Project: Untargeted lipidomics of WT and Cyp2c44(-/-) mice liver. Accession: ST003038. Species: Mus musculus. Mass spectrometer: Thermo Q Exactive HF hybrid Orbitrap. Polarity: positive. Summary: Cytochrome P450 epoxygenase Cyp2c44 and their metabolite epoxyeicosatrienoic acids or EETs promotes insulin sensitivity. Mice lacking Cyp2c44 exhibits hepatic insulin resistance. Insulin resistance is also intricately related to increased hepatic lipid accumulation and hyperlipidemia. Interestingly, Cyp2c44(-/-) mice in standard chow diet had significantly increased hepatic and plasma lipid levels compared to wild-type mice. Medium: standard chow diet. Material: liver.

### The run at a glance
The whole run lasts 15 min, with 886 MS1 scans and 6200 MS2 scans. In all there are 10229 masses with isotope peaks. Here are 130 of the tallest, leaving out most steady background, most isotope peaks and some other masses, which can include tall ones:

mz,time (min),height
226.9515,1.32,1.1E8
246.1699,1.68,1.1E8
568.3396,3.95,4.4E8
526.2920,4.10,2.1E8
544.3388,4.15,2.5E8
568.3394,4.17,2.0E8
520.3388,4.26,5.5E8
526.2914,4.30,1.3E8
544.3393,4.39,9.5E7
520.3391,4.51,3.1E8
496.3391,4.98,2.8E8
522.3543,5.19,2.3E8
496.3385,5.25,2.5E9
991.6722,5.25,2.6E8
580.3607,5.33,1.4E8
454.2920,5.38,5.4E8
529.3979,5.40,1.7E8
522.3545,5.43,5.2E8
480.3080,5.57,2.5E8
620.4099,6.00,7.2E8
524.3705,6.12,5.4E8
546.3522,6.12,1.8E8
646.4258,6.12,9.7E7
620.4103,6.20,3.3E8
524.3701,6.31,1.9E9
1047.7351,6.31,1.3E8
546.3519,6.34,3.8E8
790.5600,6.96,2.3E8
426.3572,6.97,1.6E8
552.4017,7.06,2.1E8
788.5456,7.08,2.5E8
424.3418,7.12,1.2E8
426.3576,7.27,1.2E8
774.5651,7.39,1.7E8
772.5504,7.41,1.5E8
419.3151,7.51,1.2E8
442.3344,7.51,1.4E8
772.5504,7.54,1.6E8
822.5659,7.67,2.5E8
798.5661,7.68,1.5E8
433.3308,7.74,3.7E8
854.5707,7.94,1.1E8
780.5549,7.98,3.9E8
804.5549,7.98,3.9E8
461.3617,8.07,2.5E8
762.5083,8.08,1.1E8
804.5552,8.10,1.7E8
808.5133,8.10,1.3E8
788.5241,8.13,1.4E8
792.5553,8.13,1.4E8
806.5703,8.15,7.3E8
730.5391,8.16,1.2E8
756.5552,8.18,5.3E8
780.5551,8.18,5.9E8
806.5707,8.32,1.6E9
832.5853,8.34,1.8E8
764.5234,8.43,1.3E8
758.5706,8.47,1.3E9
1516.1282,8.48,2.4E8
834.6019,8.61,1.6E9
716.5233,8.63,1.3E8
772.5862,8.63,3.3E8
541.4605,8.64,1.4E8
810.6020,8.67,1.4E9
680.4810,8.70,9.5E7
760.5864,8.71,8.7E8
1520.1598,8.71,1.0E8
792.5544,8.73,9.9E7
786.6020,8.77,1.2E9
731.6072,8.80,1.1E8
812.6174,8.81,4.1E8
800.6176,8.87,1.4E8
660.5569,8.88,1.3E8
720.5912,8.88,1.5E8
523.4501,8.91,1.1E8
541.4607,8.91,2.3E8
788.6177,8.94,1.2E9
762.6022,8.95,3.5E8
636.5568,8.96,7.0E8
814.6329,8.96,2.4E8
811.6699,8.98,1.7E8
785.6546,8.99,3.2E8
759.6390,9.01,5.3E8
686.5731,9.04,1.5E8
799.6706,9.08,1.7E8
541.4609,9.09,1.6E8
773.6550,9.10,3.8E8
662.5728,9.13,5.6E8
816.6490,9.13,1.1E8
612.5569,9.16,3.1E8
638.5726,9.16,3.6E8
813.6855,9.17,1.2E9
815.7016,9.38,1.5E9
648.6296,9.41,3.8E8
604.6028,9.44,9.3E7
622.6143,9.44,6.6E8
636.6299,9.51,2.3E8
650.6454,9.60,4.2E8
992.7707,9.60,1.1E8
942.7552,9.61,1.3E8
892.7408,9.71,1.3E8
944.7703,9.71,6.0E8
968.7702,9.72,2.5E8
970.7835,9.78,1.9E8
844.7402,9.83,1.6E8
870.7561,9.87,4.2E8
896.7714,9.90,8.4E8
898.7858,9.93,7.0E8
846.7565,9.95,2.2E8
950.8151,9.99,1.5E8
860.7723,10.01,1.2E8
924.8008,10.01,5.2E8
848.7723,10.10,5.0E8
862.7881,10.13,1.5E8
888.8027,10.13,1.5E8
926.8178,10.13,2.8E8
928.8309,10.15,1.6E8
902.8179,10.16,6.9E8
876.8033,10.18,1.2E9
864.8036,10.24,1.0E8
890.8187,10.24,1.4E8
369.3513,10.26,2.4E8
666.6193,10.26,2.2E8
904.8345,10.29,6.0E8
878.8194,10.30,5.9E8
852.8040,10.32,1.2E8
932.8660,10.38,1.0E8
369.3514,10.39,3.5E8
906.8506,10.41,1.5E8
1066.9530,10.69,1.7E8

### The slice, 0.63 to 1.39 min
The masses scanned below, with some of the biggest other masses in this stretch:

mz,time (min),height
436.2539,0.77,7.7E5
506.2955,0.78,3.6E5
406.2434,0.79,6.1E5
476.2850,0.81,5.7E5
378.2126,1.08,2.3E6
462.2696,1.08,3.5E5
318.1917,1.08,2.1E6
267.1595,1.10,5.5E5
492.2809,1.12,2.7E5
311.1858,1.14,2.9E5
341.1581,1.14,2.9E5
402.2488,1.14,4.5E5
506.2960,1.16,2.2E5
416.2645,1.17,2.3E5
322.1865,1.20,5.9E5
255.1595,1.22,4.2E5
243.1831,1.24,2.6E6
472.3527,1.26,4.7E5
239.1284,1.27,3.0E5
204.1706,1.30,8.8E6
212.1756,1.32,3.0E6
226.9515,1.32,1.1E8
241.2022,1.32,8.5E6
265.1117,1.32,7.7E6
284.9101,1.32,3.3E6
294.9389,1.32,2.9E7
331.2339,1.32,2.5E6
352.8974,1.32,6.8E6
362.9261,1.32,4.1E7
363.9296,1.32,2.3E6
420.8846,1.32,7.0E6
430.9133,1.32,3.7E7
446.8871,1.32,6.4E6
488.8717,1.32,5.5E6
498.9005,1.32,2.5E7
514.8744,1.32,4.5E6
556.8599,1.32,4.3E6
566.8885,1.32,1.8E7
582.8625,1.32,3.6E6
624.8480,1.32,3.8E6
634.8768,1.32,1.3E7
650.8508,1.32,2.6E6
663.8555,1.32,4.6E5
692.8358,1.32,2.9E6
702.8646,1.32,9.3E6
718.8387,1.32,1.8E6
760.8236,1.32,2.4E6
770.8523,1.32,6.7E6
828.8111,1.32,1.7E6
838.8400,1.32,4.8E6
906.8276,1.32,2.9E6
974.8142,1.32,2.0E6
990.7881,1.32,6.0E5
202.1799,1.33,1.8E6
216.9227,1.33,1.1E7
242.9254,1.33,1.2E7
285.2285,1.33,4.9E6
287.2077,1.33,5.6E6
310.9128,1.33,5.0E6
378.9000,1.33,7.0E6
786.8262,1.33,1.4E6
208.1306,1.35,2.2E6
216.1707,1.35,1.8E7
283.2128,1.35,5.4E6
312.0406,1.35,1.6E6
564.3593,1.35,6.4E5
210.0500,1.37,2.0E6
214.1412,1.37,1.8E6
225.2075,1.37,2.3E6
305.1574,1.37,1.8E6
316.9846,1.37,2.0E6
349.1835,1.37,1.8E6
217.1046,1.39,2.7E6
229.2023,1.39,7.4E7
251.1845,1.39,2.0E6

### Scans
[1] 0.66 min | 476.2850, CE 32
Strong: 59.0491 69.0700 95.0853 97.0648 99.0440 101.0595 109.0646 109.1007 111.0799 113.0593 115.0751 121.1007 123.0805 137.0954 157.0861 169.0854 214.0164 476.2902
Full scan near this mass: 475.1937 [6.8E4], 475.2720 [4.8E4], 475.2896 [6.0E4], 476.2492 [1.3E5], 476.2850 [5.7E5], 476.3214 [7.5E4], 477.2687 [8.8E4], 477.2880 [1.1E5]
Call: Best ion formula, uncertain: C23H42NO9+.

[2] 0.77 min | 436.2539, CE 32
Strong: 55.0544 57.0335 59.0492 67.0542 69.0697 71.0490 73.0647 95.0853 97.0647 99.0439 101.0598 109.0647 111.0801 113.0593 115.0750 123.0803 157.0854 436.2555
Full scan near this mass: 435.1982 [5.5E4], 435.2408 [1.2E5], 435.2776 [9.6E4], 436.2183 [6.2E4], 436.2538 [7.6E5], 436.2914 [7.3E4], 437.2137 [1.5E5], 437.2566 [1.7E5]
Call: C20H38NO9+; most likely C20H34O9 as [M+NH4]+. No structure assigned.

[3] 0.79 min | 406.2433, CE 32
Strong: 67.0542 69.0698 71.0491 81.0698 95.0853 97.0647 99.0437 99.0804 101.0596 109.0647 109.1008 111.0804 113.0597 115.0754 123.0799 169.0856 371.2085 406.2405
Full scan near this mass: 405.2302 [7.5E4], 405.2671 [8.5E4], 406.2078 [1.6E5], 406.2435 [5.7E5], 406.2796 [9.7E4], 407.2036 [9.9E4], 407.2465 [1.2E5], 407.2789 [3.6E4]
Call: Fragment formulas: 169.0856 C9H13O3+, 99.0437 C5H7O2+, 97.0647 C6H9O+. C19H36NO8+; most likely C19H32O8 as [M+NH4]+. No structure assigned.

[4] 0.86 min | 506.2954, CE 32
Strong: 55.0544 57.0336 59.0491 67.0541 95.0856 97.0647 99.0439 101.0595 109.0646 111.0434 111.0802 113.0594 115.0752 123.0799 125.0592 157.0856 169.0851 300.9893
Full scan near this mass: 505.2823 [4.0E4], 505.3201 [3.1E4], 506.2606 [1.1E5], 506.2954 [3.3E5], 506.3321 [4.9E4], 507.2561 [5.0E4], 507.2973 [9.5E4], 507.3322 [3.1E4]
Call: Best ion formula, uncertain: C24H44NO10+. This spectrum alone may not be enough to confirm it.

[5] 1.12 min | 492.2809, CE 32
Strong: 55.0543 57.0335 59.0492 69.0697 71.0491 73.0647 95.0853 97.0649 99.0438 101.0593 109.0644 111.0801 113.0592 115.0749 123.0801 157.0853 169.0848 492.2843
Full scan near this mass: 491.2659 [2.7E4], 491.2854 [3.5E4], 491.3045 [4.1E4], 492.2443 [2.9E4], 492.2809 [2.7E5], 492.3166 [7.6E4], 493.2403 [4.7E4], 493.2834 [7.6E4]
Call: Tentative formulas, best first: C23H42NO10+, score 0.38. By mass alone: 95.0853 C7H11+, 69.0697 C5H9+, 59.0492 C3H7O+, 57.0335 C3H5O+, 55.0543 C4H7+.

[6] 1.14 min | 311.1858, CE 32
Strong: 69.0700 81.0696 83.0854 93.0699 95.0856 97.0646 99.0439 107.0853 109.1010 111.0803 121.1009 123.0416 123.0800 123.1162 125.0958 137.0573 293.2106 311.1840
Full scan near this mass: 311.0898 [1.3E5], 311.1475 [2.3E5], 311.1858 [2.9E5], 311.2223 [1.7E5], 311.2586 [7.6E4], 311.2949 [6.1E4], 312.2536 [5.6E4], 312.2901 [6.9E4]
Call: Fragments: 109.1010 C8H13+, 95.0856 C7H11+. Best ion formula, uncertain: C15H28NaO5+. The spectrum may be mixed.

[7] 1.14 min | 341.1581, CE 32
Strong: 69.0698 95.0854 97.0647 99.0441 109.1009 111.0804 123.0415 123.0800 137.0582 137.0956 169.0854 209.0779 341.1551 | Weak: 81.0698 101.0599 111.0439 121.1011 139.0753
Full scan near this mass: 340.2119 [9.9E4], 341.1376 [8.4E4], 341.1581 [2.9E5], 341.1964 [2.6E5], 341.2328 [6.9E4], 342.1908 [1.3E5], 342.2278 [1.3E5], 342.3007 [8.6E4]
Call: Assigned ions: 209.0779 C9H14NaO4+, 109.1009 C8H13+, 97.0647 C6H9O+, 95.0854 C7H11+. C15H26NaO7+; most likely C15H26O7 as [M+Na]+. No structure assigned. The spectrum may be mixed.

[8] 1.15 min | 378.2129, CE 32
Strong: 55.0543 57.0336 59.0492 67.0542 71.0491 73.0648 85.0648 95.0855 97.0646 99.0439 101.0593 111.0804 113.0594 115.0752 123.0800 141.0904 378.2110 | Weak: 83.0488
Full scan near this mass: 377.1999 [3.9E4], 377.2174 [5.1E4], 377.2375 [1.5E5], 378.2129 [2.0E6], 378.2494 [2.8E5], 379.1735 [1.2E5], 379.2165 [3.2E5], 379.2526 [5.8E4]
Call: Fragment formulas: 115.0752 C6H11O2+, 99.0439 C5H7O2+, 97.0646 C6H9O+, 85.0648 C5H9O+, 71.0491 C4H7O+, 57.0336 C3H5O+. C17H32NO8+; most likely C17H28O8 as [M+NH4]+. No structure assigned.
Structure candidates for C17H28O8 [M+NH4]+, most likely first:
- C(OCC(COCC1CO1)(COCC1CO1)COCC1CO1)C1CO1, p=0.11
- none of these, p=0.89

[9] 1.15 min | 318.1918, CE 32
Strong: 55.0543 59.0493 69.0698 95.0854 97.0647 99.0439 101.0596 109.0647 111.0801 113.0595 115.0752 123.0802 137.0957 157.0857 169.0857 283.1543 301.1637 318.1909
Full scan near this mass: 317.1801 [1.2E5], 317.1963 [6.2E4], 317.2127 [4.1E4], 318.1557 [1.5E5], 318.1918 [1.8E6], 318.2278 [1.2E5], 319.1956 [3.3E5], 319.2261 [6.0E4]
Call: Assigned product ions: 301.1637 C15H25O6+, 157.0857 C8H13O3+, 115.0752 C6H11O2+, 101.0596 C5H9O2+, 99.0439 C5H7O2+, 97.0647 C6H9O+. C15H28NO6+; most likely C15H24O6 as [M+NH4]+. No structure assigned.

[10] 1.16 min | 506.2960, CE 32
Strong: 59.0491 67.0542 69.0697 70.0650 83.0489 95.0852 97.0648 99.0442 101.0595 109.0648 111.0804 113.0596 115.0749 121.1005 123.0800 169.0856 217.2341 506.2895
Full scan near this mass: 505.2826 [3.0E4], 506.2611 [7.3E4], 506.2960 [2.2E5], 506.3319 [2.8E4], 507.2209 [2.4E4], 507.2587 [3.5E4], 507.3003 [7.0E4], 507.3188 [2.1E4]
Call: Tentative formulas, best first: C24H44NO10+, score 0.51. By mass alone: 95.0852 C7H11+, 70.0650 C4H8N+, 69.0697 C5H9+, 67.0542 C5H7+, 59.0491 C3H7O+.

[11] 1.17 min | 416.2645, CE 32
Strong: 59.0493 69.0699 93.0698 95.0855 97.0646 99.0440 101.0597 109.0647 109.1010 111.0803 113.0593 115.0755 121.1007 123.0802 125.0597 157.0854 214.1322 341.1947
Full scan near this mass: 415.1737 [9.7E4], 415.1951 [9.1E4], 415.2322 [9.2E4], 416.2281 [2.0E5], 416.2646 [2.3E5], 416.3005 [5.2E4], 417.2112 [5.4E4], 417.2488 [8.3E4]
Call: Assigned product ions: 113.0593 C6H9O2+, 111.0803 C7H11O+, 101.0597 C5H9O2+, 99.0440 C5H7O2+, 97.0646 C6H9O+, 95.0855 C7H11+. C21H38NO7+; most likely C21H34O7 as [M+NH4]+. No structure assigned. The spectrum may be mixed.

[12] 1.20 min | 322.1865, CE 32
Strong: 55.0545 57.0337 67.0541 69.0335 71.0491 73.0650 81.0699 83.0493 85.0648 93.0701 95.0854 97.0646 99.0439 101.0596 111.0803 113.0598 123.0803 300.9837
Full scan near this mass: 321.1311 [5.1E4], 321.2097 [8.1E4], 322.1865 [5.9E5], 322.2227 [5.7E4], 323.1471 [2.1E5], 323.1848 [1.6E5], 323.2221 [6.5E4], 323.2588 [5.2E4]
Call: C14H28NO7+; most likely C14H24O7 as [M+NH4]+. No structure assigned.

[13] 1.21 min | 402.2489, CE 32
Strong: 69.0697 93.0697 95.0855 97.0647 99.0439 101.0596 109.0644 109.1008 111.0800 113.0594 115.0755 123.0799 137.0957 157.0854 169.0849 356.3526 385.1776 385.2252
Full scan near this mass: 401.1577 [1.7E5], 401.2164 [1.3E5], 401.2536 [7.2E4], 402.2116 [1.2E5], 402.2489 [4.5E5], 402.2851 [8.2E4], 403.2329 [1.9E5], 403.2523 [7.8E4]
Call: Best ion formula, uncertain: C20H36NO7+.

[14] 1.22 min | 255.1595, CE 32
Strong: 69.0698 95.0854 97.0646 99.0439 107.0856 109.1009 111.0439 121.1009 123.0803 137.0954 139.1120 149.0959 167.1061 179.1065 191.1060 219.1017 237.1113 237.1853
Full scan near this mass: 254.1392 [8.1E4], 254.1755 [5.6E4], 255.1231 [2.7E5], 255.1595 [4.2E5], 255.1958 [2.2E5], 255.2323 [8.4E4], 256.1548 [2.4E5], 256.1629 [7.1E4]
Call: C14H23O4+; most likely C14H22O4 as [M+H]+. No structure assigned. The spectrum may be mixed.

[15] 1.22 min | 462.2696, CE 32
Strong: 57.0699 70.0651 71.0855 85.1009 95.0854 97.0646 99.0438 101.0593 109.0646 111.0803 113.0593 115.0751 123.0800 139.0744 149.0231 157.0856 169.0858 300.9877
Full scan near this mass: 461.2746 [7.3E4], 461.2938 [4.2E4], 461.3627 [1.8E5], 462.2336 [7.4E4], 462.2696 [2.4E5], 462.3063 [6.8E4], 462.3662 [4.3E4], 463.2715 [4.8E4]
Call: Tentative formulas, best first: C22H40NO9+, score 0.59. Assuming C22H40NO9+: fragment formulas: 99.0438 C5H7O2+, 97.0646 C6H9O+, 85.1009 C6H13+, 71.0855 C5H11+.

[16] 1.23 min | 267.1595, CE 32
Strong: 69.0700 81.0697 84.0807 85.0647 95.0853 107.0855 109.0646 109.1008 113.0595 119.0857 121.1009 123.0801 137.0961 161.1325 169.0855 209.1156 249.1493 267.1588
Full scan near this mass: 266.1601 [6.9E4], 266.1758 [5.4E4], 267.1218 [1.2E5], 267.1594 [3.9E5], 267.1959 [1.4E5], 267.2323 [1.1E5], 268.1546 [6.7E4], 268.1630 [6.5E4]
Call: By mass alone: 119.0857 C9H11+, 109.1008 C8H13+, 95.0853 C7H11+, 84.0807 C5H10N+, 81.0697 C6H9+. The spectrum may be mixed.

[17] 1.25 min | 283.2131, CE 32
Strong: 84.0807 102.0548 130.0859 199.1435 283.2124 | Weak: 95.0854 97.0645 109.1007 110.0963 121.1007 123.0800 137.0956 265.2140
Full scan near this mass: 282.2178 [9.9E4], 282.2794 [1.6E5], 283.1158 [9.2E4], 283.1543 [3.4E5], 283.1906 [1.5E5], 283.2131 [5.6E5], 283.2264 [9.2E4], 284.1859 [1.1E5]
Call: Tentative formulas, best first: C14H27N4O2+, score 0.38. By mass alone: 110.0963 C7H12N+, 102.0548 C4H8NO2+, 84.0807 C5H10N+. The spectrum may be mixed.

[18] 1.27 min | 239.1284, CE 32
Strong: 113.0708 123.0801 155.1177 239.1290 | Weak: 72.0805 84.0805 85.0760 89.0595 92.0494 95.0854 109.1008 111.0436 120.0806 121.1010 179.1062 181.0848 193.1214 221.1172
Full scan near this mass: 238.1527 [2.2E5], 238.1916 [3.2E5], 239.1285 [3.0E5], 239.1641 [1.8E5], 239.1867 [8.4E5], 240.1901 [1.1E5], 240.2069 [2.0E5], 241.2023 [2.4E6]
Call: Ion formula C13H19O4+; adduct and structure open. This scan alone may not settle the call. The spectrum may be mixed.

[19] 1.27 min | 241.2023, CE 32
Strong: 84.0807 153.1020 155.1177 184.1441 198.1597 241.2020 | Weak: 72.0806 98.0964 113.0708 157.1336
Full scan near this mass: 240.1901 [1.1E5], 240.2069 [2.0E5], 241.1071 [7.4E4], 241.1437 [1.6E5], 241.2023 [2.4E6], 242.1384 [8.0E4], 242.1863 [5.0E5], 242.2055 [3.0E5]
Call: Best ion formula, uncertain: C12H25N4O+.

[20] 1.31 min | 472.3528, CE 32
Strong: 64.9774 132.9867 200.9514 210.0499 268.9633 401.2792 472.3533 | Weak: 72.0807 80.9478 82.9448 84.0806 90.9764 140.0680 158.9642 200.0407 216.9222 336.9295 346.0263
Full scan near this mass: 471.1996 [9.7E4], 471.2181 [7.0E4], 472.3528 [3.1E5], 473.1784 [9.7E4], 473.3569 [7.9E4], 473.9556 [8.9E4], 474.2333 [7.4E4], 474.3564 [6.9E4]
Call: By mass alone: 84.0806 C5H10N+, 72.0807 C4H10N+.

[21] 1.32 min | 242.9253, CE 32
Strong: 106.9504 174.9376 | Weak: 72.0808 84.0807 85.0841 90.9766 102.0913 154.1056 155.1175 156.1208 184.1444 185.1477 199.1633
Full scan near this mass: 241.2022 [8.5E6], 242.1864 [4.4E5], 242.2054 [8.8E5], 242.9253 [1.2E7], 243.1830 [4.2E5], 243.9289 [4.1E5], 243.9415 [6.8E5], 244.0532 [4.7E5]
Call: Reads as inorganic or metal-containing ion.

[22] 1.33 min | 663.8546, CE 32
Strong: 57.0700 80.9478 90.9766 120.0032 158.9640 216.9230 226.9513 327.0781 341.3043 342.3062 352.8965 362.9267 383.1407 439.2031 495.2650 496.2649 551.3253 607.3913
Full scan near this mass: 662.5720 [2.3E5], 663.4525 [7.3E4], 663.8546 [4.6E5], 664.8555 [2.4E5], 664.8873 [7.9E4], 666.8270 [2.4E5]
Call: By mass alone: 57.0700 C4H9+.

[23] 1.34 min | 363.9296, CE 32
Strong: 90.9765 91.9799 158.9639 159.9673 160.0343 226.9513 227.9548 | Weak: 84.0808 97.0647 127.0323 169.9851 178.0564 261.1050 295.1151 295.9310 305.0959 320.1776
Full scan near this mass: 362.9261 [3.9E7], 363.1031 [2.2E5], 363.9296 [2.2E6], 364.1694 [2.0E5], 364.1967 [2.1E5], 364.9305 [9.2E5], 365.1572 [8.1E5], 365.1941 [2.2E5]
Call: Reads as inorganic or metal-containing ion.

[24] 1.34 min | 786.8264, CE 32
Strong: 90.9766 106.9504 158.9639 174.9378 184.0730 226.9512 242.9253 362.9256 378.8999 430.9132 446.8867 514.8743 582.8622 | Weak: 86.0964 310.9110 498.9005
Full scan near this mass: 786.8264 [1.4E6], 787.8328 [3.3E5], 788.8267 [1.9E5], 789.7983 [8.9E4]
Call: Probably not a sample metabolite as such: salt cluster ion, C11H7O18F6Na9K+.

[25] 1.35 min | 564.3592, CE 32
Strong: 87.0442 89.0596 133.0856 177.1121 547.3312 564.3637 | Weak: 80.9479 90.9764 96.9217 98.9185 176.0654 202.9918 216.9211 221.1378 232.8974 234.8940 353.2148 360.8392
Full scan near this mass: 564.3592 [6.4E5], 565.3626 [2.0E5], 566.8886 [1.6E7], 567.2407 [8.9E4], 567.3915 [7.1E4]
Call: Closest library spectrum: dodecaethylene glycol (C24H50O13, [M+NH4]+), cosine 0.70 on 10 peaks; too weak to name it. Tentative formulas, best first: C28H51N3NaO7+, score 0.14. Neutral losses: NH3 to 547.3312. By mass alone: 89.0596 C4H9O2+, 87.0442 C4H7O2+.

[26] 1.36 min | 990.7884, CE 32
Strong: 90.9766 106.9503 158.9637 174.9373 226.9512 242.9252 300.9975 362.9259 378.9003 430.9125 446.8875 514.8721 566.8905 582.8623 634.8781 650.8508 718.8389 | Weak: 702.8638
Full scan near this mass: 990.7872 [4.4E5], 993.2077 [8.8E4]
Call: Probably not a sample metabolite as such: salt cluster ion, C11H18O29P2Na12K+.

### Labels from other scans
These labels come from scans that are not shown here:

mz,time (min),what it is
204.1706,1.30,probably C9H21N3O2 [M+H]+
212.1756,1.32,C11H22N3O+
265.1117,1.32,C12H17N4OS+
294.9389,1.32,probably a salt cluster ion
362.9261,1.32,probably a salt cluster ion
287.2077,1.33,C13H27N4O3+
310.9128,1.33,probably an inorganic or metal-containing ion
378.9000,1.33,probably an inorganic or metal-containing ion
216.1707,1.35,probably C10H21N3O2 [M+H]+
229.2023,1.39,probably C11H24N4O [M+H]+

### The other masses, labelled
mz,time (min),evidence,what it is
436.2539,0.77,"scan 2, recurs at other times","probably C20H34O9 [M+NH4]+ (perhaps background, or a peak's tail)"
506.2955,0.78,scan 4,tentatively C24H44NO10+
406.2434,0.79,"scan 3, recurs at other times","probably C19H32O8 [M+NH4]+ (perhaps background, or a peak's tail)"
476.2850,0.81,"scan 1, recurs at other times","tentatively C23H42NO9+ (perhaps background, or a peak's tail)"
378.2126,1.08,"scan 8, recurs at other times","probably C17H28O8 [M+NH4]+ (perhaps background, or a peak's tail)"
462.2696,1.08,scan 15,unknown
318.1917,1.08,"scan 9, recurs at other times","probably C15H24O6 [M+NH4]+ (perhaps background, or a peak's tail)"
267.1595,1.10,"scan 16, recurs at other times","unknown (perhaps background, or a peak's tail)"
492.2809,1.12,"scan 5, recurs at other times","unknown (perhaps background, or a peak's tail)"
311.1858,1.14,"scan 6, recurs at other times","tentatively C15H28NaO5+ (the spectrum may be mixed) (perhaps background, or a peak's tail)"
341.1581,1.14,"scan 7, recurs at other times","probably C15H26O7 [M+Na]+ (the spectrum may be mixed) (perhaps background, or a peak's tail)"
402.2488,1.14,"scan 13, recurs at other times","tentatively C20H36NO7+ (perhaps background, or a peak's tail)"
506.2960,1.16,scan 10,unknown
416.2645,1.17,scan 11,probably C21H34O7 [M+NH4]+ (the spectrum may be mixed)
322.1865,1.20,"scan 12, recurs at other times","probably C14H24O7 [M+NH4]+ (perhaps background, or a peak's tail)"
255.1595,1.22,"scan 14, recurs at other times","probably C14H22O4 [M+H]+ (the spectrum may be mixed) (perhaps background, or a peak's tail)"
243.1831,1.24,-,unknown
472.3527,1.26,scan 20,unknown
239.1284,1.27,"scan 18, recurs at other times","probably C13H19O4+ (the spectrum may be mixed) (perhaps background, or a peak's tail)"
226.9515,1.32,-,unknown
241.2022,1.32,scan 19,tentatively C12H25N4O+
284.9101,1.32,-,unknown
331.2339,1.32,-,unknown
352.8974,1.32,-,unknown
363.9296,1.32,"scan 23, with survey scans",probably an isotope peak of 362.9261
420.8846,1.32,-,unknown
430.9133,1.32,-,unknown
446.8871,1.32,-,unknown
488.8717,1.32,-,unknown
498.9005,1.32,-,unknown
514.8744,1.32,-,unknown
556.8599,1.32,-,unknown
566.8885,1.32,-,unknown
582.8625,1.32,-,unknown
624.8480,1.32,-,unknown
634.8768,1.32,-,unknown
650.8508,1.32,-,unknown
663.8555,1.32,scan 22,unknown
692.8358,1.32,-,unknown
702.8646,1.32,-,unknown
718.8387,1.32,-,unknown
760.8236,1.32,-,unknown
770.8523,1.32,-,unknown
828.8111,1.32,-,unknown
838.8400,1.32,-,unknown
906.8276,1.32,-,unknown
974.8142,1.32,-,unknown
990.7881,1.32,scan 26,probably a salt cluster ion
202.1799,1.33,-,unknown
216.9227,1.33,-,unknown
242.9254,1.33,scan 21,probably an inorganic or metal-containing ion
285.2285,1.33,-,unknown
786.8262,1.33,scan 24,probably a salt cluster ion
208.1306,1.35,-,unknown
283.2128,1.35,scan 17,unknown
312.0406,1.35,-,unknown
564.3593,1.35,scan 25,unknown
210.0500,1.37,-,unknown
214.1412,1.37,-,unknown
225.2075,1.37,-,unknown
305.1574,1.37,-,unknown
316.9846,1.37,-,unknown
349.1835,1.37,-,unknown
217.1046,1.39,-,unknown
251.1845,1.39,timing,probably [M+Na]+ of the molecule that gives 229.2023 (C11H24N4O)

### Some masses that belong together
- At 1.39 min, 2 masses probably come from one molecule, C11H24N4O: 229.2023 [M+H]+ and 251.1845 [M+Na]+.